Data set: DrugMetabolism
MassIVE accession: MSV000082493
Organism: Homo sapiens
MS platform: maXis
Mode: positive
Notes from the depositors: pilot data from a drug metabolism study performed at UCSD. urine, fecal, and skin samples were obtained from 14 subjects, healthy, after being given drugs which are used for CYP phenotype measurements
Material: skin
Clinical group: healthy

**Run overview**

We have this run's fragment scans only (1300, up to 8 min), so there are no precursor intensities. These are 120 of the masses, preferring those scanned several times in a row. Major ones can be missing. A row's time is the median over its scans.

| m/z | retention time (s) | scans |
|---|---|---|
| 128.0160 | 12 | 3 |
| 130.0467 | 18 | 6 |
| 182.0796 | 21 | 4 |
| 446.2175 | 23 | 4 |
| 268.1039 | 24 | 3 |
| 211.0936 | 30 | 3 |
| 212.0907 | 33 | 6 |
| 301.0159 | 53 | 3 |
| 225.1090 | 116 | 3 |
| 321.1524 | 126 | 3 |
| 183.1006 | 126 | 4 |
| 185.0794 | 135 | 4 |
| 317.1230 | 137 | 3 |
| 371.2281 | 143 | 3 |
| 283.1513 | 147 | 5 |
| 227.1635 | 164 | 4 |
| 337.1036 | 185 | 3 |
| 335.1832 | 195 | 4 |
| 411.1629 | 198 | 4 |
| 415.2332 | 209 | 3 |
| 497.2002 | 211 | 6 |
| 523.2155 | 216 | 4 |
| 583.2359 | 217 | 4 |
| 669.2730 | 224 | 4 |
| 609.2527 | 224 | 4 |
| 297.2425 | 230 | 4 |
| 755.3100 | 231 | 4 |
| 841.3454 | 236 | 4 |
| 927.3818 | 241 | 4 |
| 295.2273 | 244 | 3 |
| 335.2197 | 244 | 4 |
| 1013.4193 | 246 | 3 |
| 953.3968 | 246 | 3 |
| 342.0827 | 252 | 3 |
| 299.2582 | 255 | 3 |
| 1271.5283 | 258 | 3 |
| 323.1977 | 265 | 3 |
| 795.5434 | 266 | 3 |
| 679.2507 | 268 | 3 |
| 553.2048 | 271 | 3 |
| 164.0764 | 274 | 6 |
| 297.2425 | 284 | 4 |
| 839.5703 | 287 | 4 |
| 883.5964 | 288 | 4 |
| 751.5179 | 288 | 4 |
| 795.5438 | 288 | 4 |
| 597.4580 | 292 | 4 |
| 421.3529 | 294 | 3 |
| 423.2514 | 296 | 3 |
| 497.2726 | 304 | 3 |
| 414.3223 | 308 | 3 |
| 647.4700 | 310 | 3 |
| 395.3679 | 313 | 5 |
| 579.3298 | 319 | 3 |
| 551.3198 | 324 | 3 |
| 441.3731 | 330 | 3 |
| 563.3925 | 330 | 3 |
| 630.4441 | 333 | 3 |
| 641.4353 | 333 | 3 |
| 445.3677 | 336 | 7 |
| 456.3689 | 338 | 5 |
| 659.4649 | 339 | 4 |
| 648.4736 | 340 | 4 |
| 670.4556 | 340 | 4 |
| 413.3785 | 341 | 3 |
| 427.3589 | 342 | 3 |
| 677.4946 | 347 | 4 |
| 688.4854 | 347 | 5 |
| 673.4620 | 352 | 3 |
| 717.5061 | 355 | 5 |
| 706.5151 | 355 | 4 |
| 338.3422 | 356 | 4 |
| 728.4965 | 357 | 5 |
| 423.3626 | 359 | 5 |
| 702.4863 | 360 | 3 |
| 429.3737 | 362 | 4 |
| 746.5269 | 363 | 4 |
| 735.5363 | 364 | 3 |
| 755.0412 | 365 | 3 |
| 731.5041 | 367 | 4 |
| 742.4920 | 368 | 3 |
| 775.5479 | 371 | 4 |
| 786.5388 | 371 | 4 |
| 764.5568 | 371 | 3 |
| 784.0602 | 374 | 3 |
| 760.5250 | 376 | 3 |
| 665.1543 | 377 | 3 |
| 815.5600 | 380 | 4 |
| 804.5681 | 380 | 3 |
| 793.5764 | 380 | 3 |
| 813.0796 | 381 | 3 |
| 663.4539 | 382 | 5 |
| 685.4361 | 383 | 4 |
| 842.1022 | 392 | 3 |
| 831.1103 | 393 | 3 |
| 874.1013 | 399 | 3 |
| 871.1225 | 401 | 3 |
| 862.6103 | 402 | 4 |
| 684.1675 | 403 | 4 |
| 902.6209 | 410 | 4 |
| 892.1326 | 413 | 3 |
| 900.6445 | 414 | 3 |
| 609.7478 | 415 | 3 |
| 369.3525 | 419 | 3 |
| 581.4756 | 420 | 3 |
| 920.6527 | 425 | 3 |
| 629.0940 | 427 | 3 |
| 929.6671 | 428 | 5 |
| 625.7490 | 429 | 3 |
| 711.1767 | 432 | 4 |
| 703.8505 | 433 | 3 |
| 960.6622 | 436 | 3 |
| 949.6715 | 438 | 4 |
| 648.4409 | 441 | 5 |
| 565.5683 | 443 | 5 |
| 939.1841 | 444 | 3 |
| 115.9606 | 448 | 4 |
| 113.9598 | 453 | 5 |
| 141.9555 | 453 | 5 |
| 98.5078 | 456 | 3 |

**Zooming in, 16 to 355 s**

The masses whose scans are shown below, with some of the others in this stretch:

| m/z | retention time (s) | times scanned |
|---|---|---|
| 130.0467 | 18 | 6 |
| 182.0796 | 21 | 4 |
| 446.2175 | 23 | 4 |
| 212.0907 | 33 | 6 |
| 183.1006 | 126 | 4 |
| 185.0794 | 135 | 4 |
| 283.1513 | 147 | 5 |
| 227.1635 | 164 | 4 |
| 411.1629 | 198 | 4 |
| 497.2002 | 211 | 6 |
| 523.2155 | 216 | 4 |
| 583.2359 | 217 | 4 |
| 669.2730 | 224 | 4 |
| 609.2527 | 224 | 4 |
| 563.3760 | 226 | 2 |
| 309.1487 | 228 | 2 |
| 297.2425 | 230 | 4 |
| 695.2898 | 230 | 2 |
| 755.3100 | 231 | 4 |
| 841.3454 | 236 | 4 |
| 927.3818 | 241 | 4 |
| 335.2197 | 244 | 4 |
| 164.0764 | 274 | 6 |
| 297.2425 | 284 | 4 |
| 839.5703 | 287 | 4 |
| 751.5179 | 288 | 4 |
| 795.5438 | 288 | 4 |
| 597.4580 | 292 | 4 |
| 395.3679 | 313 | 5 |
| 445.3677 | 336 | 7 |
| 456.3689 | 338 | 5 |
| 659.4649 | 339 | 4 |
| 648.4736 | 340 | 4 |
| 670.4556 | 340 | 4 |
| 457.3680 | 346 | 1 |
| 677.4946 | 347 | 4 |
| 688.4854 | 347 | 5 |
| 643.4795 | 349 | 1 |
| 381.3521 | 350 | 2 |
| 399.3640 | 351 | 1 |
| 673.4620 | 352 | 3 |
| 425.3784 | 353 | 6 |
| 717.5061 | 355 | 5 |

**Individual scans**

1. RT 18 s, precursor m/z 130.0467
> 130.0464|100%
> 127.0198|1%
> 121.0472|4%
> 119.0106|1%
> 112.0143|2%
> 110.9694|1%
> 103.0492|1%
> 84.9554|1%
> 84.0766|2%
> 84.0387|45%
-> Ion formula C3H9NNaO3+; adduct and structure open. This scan alone may not settle the call.

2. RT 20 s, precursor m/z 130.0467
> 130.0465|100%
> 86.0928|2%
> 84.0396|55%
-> Ion formula C3H9NNaO3+; adduct and structure open. This scan alone may not settle the call.

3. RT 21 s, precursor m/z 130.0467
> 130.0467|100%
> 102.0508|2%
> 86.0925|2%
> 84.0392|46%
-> Ion formula C3H9NNaO3+; adduct and structure open. This scan alone may not settle the call.

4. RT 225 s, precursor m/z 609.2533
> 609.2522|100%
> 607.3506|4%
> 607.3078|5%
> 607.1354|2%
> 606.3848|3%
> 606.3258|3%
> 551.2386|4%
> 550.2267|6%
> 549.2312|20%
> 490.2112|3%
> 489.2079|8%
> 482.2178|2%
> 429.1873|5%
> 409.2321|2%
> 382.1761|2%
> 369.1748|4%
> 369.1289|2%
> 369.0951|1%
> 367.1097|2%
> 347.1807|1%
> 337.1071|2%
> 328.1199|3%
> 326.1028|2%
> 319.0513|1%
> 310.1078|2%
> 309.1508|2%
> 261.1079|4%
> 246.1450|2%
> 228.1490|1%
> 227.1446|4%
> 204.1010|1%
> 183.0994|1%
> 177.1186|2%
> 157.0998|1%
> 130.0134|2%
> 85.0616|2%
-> Ion C28H42NaO13+, likely [M+Na]+ of C28H42O13; structure open. This scan alone may not settle the call.
Assigned peaks:
m/z 261.1079 C13H18NaO4+
m/z 309.1508 C13H25O8+
m/z 337.1071 C11H22NaO10+
m/z 369.0951 C11H22NaO12+
m/z 369.1289 C19H22NaO6+
m/z 369.1748 C15H29O10+
m/z 429.1873 C22H30NaO7+ (C6H12O6 lost)
m/z 609.2522 C28H42NaO13+ precursor

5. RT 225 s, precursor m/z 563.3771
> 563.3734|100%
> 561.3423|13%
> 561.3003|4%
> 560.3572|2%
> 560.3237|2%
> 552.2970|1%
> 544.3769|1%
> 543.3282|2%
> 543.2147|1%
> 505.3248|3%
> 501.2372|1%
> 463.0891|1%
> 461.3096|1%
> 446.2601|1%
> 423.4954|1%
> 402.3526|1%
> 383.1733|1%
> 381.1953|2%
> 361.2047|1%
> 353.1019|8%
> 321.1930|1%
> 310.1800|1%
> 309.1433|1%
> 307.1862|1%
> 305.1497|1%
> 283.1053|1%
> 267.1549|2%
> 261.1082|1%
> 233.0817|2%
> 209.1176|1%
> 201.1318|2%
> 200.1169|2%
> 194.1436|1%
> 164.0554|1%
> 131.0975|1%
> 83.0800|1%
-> Tentative composition C27H56NaO10+. This ion alone may not settle the call.

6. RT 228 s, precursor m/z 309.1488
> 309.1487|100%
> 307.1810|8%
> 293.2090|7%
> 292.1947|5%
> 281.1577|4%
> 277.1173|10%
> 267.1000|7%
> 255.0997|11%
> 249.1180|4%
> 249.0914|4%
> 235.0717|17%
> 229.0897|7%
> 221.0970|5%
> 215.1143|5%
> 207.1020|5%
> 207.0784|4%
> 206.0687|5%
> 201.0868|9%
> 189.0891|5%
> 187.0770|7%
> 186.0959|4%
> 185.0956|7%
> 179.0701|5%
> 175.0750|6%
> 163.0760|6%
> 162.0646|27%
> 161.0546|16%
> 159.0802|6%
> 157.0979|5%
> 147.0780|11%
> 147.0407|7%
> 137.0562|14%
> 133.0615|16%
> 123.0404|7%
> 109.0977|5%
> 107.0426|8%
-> Tentative composition C20H21O3+. This scan alone may not settle the call.

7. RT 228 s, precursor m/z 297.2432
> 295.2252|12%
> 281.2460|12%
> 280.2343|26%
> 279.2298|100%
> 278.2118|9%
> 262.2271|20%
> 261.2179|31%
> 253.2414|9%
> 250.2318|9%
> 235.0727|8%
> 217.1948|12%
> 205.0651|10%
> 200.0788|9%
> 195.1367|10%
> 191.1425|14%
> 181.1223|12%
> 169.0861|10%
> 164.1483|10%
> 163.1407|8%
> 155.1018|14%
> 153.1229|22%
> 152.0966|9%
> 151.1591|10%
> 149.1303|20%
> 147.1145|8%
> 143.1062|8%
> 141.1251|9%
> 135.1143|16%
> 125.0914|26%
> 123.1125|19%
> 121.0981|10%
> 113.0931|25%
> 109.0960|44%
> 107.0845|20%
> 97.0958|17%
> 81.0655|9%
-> Ion formula C18H33O3+; adduct and structure open.

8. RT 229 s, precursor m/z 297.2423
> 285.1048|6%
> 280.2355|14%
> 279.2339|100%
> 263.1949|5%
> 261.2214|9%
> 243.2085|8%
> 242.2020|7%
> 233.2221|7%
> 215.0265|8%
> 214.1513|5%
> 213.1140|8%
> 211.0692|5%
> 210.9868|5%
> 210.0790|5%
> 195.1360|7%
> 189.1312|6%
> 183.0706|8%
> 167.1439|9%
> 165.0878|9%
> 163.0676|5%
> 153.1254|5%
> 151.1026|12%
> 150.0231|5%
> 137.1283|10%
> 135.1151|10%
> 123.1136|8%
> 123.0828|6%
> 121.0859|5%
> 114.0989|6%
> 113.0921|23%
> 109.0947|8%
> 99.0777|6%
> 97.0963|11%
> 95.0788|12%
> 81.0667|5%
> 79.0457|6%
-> Ion formula C18H33O3+; adduct and structure open.

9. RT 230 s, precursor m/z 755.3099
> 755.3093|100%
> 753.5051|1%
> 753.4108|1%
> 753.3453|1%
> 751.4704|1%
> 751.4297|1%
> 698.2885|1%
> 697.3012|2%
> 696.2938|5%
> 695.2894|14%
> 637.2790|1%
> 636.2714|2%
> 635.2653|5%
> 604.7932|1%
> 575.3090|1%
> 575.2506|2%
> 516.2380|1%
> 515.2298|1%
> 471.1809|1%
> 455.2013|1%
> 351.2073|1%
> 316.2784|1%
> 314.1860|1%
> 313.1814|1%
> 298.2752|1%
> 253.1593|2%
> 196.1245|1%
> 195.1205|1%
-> Tentative composition C34H52NaO17+. This scan alone may not settle the call.
Assigned peaks:
m/z 195.1205 C8H19O5+
m/z 253.1593 C18H21O+
m/z 455.2013 C24H32NaO7+
m/z 755.3093 C34H52NaO17+ precursor

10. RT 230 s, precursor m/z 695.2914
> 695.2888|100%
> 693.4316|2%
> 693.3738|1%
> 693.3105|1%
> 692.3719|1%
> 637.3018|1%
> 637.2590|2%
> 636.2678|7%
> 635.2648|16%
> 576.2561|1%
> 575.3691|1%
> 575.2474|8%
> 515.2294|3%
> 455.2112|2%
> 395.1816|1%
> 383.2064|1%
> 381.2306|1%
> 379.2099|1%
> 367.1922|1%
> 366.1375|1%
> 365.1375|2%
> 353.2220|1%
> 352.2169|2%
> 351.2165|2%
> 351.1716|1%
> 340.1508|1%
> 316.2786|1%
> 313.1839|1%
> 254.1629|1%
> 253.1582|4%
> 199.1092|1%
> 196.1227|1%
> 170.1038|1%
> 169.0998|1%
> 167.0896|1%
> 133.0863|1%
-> Tentative composition C32H48NaO15+. This scan alone may not settle the call.
Assigned peaks:
m/z 133.0863 C6H13O3+
m/z 167.0896 C6H15O5+
m/z 253.1582 C18H21O+
m/z 313.1839 C13H29O8+
m/z 351.2165 C20H31O5+
m/z 395.1816 C22H28NaO5+
m/z 635.2648 C30H44NaO13+ (C2H4O2 lost)
m/z 695.2888 C32H48NaO15+ precursor

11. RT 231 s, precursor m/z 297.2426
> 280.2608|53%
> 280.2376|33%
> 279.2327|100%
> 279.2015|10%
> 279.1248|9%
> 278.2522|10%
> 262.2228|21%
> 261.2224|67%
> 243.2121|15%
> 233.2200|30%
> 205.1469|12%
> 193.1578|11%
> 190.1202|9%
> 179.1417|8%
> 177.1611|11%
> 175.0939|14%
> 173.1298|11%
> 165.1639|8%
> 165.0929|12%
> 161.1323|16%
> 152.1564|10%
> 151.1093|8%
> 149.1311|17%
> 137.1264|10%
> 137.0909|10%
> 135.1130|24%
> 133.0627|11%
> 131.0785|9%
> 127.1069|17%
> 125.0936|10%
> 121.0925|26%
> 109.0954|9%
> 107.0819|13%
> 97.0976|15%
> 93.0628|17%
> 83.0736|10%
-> Ion formula C18H33O3+; adduct and structure open.

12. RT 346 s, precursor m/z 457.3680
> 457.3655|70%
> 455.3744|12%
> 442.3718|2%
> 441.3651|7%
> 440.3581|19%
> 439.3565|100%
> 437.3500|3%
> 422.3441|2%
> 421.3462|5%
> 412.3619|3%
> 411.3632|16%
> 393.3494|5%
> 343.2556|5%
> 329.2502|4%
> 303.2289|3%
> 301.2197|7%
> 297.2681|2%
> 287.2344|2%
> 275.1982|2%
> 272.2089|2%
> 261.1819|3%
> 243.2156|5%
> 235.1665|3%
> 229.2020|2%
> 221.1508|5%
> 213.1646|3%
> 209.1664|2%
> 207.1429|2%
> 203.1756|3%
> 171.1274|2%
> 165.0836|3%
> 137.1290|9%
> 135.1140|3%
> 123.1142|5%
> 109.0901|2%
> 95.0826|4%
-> Ion C30H49O3+, likely [M+H]+ of C30H48O3; structure open. This scan alone may not settle the call.
Assigned peaks:
m/z 221.1508 C14H21O2+
m/z 393.3494 C29H45+ (CH2O2 + H2O lost)
m/z 411.3632 C29H47O+ (CH2O2 lost)
m/z 421.3462 C30H45O+ (2 H2O lost)
m/z 439.3565 C30H47O2+ (H2O lost)
m/z 457.3655 C30H49O3+ precursor
Chance of each structure for C30H48O3 [M+H]+:
Polpunonic acid, CC1C(=O)CCC2C1(C)CCC1C2(C)CCC2(C)C3CC(C)(C(=O)O)CCC3(C)CCC12C, p=13%
not listed, p=87%

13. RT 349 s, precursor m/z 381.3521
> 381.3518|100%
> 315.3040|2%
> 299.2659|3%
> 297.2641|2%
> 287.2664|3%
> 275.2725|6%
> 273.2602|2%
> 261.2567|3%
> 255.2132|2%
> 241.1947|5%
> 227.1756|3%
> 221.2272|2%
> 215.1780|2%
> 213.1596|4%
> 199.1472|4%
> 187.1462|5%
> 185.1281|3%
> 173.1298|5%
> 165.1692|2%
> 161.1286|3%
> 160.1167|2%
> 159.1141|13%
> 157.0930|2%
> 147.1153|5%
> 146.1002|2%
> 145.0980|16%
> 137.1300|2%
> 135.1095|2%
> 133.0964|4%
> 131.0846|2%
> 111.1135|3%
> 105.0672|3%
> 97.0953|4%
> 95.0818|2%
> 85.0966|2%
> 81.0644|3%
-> Tentative composition C28H45+. This scan alone may not settle the call.

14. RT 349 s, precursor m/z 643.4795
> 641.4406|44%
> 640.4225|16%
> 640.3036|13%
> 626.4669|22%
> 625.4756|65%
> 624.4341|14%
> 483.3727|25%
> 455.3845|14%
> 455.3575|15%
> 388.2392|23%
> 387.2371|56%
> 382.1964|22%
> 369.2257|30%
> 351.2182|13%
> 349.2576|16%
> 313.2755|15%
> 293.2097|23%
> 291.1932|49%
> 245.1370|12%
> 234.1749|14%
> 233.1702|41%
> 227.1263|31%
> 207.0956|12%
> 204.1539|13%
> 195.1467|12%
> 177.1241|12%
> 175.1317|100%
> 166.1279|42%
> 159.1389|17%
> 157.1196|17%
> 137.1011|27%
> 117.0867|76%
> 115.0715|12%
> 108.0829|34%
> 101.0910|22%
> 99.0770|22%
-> Ion formula C36H67O9+; adduct and structure open. This scan alone may not settle the call.

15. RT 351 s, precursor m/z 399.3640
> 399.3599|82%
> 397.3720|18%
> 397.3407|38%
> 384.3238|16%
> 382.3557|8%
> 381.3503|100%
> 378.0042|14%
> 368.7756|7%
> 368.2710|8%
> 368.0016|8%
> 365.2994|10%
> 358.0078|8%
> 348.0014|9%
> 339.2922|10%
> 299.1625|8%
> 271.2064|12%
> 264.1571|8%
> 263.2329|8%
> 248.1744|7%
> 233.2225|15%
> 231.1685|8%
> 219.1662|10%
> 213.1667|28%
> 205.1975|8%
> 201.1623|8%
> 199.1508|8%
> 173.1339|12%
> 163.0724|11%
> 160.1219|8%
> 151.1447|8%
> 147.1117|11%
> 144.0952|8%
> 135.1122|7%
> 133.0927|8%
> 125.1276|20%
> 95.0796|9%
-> Tentative composition C28H47O+.

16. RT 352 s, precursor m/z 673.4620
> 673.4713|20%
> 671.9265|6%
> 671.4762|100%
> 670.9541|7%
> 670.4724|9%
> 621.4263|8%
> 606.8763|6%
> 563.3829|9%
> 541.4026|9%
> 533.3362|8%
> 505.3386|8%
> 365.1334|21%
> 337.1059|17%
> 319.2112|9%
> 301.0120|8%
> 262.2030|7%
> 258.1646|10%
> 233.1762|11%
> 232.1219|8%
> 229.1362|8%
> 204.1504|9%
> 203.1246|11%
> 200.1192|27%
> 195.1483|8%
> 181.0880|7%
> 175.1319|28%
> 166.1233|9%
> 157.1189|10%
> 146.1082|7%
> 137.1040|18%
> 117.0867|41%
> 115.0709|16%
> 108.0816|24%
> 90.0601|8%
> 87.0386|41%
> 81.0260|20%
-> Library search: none. No confident formula. Small ions: 166.1233 C10H16NO+, 108.0816 C7H10N+.

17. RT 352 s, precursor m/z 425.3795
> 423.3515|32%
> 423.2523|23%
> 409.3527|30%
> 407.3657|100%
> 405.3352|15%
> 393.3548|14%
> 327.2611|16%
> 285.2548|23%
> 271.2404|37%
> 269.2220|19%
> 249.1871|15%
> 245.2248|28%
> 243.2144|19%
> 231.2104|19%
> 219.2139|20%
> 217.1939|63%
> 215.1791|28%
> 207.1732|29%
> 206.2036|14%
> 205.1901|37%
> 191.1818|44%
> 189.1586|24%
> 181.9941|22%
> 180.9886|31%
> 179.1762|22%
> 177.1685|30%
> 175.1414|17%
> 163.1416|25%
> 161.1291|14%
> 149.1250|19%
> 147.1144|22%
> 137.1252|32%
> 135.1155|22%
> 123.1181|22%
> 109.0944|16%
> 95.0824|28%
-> Ion formula C30H49O+; adduct and structure open.

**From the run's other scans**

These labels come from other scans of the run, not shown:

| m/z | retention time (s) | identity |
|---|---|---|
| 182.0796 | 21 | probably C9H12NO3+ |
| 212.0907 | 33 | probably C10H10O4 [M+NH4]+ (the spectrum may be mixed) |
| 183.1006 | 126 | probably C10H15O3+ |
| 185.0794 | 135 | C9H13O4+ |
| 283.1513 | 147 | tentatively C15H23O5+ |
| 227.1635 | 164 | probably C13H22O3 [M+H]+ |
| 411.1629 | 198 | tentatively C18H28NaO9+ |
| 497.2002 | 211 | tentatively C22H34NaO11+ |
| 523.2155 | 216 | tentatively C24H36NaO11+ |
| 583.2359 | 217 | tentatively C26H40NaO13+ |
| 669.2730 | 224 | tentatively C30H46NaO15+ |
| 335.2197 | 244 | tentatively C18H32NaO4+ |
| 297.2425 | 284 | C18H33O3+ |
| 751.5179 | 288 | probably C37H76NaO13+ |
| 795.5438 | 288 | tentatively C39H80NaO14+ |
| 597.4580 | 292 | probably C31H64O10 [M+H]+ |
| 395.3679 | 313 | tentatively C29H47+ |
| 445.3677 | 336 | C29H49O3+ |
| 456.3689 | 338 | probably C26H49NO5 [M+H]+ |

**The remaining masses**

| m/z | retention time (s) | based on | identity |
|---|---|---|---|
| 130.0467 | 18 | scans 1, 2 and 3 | probably C3H9NNaO3+ |
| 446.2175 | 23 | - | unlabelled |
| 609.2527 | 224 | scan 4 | probably C28H42O13 [M+Na]+ |
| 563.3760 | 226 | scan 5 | tentatively C27H56NaO10+ |
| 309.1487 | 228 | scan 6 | tentatively C20H21O3+ |
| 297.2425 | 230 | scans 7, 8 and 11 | probably C18H33O3+ |
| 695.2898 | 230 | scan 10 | tentatively C32H48NaO15+ |
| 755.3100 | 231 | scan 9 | tentatively C34H52NaO17+ |
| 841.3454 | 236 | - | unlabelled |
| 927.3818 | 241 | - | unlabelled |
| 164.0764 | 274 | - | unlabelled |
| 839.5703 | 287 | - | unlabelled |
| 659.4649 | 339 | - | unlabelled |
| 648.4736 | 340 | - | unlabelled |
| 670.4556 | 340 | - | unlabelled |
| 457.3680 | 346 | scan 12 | probably C30H48O3 [M+H]+ |
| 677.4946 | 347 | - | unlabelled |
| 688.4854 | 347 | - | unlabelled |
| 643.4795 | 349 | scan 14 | probably C36H67O9+ |
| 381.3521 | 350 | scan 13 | tentatively C28H45+ |
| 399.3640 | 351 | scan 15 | tentatively C28H47O+ |
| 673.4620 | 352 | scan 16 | unlabelled |
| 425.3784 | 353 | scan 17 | probably C30H49O+ |
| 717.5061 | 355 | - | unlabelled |